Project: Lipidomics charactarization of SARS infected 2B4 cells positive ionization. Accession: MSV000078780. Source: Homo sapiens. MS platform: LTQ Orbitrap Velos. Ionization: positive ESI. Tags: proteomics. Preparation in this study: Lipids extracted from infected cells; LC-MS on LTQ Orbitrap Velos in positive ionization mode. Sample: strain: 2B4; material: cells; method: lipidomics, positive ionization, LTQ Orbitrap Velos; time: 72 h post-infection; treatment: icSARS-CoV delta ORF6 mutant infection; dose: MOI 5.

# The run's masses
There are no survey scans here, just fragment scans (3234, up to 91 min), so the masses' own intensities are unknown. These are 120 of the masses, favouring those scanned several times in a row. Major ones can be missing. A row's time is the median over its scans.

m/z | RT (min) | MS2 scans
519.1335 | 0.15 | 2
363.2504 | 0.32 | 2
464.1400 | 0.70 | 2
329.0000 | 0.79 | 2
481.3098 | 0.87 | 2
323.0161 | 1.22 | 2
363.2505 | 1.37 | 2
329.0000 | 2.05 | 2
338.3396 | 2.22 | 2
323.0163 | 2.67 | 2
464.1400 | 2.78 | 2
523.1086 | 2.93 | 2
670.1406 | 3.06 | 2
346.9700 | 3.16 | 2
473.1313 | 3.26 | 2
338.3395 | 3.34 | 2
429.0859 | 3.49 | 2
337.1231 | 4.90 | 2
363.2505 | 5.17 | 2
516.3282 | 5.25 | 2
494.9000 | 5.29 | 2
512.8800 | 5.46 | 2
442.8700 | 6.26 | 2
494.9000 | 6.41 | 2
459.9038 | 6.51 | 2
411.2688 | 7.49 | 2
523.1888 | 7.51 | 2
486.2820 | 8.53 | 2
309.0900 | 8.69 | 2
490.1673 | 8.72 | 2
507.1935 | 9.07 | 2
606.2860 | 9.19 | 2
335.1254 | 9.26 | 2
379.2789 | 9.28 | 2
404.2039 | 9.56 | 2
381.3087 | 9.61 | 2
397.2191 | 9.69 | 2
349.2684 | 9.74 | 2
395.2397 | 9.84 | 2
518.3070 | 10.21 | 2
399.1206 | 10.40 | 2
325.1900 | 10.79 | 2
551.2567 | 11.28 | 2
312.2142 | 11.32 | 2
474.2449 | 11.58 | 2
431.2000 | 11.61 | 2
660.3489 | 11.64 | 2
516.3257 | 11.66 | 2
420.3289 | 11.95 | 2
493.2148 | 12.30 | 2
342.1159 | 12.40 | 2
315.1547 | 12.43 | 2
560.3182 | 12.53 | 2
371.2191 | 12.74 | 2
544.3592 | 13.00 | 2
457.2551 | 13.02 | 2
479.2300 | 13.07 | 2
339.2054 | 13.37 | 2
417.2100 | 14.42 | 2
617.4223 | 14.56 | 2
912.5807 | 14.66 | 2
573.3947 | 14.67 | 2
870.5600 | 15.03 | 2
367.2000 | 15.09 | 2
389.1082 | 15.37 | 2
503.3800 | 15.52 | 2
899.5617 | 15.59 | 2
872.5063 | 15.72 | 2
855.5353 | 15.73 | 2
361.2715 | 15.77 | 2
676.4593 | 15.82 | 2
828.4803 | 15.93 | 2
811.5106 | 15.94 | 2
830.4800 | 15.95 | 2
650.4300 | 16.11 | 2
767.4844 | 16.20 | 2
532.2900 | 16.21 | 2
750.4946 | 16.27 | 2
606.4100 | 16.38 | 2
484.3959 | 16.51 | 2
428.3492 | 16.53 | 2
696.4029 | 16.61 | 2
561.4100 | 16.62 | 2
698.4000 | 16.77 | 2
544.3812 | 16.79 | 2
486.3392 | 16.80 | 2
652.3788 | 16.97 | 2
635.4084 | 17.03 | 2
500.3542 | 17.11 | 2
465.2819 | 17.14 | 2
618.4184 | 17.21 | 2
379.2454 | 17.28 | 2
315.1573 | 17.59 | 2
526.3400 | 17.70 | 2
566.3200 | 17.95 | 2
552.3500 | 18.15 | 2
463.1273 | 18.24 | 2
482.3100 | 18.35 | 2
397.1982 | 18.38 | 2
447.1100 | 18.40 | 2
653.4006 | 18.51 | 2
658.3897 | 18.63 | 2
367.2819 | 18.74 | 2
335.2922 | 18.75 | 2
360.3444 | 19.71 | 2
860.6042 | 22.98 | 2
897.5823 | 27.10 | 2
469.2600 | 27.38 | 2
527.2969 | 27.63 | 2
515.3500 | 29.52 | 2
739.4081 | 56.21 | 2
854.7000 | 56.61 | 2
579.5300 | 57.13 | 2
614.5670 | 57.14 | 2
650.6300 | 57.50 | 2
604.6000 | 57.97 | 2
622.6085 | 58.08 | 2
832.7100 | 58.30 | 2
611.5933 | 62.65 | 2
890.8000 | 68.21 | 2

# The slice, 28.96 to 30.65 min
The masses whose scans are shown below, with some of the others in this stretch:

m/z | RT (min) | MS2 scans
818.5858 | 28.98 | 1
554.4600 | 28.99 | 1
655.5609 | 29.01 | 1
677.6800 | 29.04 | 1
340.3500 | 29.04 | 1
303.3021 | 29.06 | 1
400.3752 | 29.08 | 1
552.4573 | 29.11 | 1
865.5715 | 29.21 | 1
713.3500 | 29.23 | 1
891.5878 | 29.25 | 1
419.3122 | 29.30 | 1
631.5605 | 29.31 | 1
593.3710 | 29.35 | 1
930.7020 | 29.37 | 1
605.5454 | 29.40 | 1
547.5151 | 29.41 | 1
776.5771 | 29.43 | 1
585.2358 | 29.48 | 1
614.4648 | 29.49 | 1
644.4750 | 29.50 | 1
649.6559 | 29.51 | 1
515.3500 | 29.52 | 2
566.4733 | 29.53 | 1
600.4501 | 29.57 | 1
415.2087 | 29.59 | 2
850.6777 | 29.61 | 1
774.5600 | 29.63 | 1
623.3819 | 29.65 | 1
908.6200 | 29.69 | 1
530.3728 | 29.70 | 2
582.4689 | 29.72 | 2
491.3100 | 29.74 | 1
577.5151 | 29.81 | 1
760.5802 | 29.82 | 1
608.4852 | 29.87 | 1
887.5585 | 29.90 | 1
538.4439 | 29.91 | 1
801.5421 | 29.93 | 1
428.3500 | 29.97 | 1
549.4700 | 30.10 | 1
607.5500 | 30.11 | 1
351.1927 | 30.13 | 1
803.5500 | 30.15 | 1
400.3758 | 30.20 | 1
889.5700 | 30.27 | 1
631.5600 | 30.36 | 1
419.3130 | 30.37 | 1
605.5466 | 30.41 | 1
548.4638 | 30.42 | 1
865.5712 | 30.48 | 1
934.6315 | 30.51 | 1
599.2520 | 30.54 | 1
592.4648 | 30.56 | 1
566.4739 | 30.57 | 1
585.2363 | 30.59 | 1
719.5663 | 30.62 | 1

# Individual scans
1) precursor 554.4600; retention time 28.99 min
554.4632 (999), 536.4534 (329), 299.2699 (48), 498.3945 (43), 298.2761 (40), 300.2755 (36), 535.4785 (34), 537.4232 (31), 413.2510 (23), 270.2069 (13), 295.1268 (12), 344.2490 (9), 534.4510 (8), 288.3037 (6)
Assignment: Losses from the precursor: H2O to 536.4534, C4H8 to 498.3945.

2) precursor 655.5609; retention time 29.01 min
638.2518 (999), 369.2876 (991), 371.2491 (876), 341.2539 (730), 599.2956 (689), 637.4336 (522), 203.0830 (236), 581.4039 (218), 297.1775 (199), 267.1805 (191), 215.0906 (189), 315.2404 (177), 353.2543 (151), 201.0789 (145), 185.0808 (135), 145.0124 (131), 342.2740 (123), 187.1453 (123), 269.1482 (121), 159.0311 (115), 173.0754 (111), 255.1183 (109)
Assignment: Composition C43H75O4+; not identified further. This scan alone may not settle the call. Much of the strong signal is not assigned to this ion.

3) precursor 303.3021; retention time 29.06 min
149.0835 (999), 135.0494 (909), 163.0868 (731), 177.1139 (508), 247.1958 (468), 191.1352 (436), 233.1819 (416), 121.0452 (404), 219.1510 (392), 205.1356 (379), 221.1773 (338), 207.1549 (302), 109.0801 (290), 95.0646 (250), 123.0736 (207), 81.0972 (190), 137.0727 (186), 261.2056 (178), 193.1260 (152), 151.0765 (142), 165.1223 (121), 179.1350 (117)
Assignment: Tentative composition C22H39+. This scan alone may not settle the call. Much of the strong signal is not assigned to this ion.

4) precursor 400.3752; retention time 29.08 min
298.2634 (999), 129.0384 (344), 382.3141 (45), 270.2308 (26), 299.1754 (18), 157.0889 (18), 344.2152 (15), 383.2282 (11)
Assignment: Tentative composition C24H50NO3+. This scan alone may not settle the call. Much of the strong signal is not assigned to this ion.

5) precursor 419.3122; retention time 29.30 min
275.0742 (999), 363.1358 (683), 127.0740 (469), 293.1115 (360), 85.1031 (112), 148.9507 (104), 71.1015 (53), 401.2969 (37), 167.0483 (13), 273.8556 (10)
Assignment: Composition C26H43O4+; not identified further. This scan alone may not settle the call. Much of the strong signal is not assigned to this ion.

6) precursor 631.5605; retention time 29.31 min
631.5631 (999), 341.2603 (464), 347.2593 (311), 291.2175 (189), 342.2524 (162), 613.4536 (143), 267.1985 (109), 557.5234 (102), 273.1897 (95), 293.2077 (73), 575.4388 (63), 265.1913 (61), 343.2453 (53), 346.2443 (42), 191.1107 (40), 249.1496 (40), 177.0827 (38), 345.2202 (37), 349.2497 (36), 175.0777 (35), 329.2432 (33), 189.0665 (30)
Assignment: Composition C41H75O4+; not identified further. This scan alone may not settle the call.

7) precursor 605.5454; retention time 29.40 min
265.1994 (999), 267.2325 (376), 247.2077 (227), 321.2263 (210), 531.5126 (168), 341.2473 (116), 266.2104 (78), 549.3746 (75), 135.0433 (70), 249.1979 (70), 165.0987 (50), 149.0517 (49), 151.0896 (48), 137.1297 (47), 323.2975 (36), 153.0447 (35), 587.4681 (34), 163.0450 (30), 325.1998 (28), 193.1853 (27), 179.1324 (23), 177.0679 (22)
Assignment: Composition C39H73O4+; not identified further. This scan alone may not settle the call.

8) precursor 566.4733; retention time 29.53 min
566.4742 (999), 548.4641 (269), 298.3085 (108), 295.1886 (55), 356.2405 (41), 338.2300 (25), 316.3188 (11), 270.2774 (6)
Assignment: Level 4: C34H63NO5 | [M+H]+.
Peak formulas, by exact mass:
  566.4742 C34H64NO5+ (precursor)
  548.4641 C34H62NO4+ (H2O lost)
  356.2405 C19H34NO5+
  338.2300 C19H32NO4+
  316.3188 C19H42NO2+
  298.3085 C19H40NO+
  295.1886 C17H27O4+

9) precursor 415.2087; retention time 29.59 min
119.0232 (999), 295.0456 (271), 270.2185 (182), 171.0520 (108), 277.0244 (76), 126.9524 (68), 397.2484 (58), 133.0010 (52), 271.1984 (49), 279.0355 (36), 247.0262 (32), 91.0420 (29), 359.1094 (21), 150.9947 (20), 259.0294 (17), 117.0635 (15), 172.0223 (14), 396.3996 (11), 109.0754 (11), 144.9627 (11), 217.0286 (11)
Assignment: Tentative composition C24H31O6+. This scan alone may not settle the call. Much of the strong signal is not assigned to this ion.

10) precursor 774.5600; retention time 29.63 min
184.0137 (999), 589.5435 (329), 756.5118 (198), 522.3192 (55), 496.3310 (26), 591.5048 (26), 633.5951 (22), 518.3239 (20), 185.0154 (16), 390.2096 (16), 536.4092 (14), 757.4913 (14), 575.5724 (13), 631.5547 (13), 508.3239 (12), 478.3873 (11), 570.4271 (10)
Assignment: A weak lead: PS O-36:2, C42H80NO9P, [M+H]+. (p = 0.62).
Peak formulas, by exact mass:
  522.3192 C25H49NO8P+
  184.0137 C7H7NO3P+

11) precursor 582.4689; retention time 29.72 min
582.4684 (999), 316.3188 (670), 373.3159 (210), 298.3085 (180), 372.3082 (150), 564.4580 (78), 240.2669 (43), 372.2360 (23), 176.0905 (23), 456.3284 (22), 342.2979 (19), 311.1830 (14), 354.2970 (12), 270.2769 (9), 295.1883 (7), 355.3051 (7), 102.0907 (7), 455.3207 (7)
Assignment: Tentative formulas, best first: C34H64NO6+ 0.89. If right, neutral C34H63NO6, [M+H]+. Assuming C34H64NO6+: assigned product ions: 564.4580 C34H62NO5+, 372.3082 C21H42NO4+, 316.3188 C19H42NO2+, 298.3085 C19H40NO+, 240.2669 C16H34N+. Losses from the precursor: H2O to 564.4580.

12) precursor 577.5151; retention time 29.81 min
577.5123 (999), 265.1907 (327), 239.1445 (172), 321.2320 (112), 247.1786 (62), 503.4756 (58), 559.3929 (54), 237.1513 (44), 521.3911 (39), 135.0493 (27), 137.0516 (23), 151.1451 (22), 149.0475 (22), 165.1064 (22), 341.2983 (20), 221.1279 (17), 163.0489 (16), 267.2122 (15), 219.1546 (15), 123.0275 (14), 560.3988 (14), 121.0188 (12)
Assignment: Tentative composition C37H69O4+. This scan alone may not settle the call.

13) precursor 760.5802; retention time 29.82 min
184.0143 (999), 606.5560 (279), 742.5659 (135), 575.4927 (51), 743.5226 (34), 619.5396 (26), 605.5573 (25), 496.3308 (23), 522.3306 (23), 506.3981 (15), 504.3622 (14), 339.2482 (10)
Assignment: Tentative composition C42H83NO8P+. (p = 0.70).
Peak formulas, by exact mass:
  742.5659 C42H81NO7P+ (H2O lost)
  606.5560 C35H77NO4P+
  184.0143 C7H7NO3P+

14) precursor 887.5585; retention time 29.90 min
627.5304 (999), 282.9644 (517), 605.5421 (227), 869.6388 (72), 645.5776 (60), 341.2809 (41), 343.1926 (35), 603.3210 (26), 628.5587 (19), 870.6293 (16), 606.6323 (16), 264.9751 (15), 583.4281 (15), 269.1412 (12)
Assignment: Ion C47H84O13P+, likely [M+H]+ of C47H83O13P; structure open. (p = 0.79).
Peak formulas, by exact mass:
  341.2809 C24H37O+

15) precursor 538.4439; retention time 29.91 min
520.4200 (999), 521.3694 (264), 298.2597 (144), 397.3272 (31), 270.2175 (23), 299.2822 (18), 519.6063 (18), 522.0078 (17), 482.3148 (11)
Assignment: Tentative composition C32H60NO5+. This scan alone may not settle the call. Much of the strong signal is not assigned to this ion.

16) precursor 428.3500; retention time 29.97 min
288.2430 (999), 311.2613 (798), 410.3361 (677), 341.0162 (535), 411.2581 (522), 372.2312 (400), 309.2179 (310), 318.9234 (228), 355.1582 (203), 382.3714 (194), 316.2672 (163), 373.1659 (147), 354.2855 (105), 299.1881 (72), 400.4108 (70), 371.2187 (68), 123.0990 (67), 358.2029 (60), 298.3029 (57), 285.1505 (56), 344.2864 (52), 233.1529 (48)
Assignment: Tentative composition C28H46NO2+. This scan alone may not settle the call.

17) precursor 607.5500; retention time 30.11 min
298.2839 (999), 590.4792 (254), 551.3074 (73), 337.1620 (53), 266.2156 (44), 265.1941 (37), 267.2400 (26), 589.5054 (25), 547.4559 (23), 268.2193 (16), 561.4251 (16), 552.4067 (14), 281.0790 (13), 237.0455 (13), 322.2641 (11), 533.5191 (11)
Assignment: Tentative composition C39H73O4+.

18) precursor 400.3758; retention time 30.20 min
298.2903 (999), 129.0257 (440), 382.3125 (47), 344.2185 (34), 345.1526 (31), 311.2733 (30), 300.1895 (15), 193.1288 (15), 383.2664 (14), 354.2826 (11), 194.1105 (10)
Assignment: Tentative composition C24H50NO3+. Much of the strong signal is not assigned to this ion.

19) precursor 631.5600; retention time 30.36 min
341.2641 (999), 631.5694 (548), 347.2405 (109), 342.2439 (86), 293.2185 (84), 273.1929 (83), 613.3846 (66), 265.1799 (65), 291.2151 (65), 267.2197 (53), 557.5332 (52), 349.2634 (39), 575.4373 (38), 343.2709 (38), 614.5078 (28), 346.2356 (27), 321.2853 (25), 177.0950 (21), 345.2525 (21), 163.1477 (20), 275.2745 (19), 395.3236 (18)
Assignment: Ion C41H75O4+, likely [M+H-H2O]+ of C41H76O5; structure open. This scan alone may not settle the call. (p = 0.85).
Peak formulas, by exact mass:
  631.5694 C41H75O4+ (precursor)
  557.5332 C38H69O2+ (C3H6O2 lost)
  341.2641 C20H37O4+
  265.1799 C16H25O3+

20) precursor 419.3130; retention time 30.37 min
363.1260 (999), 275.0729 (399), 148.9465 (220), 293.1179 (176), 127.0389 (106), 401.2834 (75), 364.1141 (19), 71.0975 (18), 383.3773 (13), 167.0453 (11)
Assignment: Tentative composition C26H43O4+. This scan alone may not settle the call. Much of the strong signal is not assigned to this ion.

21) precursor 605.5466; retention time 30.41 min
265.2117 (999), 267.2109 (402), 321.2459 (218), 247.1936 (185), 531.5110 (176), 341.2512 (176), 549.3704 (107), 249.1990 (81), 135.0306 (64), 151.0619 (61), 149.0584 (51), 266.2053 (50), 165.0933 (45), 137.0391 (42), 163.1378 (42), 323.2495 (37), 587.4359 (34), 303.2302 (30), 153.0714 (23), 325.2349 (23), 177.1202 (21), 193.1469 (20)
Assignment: Composition C39H73O4+; not identified further. This scan alone may not settle the call.

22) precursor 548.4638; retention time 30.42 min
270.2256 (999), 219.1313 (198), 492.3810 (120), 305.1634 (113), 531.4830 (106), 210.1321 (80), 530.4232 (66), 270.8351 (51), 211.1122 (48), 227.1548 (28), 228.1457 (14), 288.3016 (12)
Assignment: Tentative composition C34H62NO4+. This scan alone may not settle the call.

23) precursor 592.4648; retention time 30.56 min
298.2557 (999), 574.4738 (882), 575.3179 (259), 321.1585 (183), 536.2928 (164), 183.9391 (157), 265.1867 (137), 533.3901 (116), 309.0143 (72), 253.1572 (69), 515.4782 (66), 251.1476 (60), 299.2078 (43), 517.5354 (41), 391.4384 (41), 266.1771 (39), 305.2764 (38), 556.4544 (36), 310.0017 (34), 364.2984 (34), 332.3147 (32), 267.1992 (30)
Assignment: Composition C32H67NO6P+; not identified further. This scan alone may not settle the call.

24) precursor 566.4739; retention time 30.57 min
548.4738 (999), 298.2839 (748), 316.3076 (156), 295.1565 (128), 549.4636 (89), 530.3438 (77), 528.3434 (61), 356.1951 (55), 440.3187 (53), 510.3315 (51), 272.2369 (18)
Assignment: Tentative composition C34H64NO5+.

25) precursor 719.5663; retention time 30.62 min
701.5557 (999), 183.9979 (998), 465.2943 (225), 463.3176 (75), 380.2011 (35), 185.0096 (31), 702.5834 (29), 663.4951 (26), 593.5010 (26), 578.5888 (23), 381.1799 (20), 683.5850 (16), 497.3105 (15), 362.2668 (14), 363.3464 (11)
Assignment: Tentative formulas, best first: C39H80N2O7P+ 0.79. If right, neutral C39H79N2O7P, [M+H]+. Assuming C39H80N2O7P+: fragments: 701.5557 C39H78N2O6P+, 465.2943 C23H46O7P+, 463.3176 C24H48O6P+, 183.9979 C3H7NO6P+. Losses from the precursor: H2O to 701.5557.

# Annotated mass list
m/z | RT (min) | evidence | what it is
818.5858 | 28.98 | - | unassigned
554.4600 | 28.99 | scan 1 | unassigned
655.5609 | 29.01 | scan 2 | probably C43H75O4+ (the spectrum may be mixed)
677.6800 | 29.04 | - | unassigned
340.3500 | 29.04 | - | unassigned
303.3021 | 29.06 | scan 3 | tentatively C22H39+ (the spectrum may be mixed)
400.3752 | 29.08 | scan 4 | tentatively C24H50NO3+ (the spectrum may be mixed)
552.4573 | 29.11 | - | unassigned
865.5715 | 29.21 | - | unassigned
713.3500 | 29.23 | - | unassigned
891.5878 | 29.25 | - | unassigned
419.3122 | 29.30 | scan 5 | probably C26H43O4+ (the spectrum may be mixed)
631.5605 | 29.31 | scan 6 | probably C41H75O4+
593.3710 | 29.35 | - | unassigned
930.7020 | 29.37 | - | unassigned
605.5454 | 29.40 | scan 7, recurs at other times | probably C39H73O4+ (perhaps background, or a peak's tail)
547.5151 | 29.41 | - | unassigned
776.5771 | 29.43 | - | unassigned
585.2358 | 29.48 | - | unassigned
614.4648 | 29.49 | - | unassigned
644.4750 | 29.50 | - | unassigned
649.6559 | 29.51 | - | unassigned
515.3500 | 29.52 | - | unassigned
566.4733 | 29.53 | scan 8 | probably C34H63NO5 [M+H]+
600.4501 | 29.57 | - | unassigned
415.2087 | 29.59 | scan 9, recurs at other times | tentatively C24H31O6+ (the spectrum may be mixed) (perhaps background, or a peak's tail)
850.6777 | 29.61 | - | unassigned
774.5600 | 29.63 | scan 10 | tentatively PS O-36:2, C42H80NO9P [M+H]+
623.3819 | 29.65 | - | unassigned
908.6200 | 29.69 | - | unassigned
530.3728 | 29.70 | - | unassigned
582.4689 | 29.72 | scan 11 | unassigned
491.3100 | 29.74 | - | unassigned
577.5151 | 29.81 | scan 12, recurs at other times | tentatively C37H69O4+ (perhaps background, or a peak's tail)
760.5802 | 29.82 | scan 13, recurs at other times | tentatively C42H83NO8P+ (perhaps background, or a peak's tail)
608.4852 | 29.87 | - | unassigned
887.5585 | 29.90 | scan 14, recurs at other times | probably C47H83O13P [M+H]+ (perhaps background, or a peak's tail)
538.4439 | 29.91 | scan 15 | tentatively C32H60NO5+ (the spectrum may be mixed)
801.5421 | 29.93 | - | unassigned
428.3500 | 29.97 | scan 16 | tentatively C28H46NO2+
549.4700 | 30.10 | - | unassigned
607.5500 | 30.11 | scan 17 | perhaps an isotope peak of C39H73O4+
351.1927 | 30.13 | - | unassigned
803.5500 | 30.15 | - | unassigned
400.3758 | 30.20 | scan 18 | tentatively C24H50NO3+ (the spectrum may be mixed)
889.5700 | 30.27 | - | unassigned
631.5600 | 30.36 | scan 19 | probably C41H76O5 [M+H-H2O]+
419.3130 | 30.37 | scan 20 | tentatively C26H43O4+ (the spectrum may be mixed)
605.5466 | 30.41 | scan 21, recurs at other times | probably C39H73O4+ (perhaps background, or a peak's tail)
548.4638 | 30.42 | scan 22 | tentatively C34H62NO4+
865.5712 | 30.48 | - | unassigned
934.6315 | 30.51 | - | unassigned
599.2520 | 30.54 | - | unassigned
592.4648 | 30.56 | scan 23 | probably C32H67NO6P+
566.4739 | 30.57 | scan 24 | tentatively C34H64NO5+
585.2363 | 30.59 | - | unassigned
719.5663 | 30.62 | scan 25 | unassigned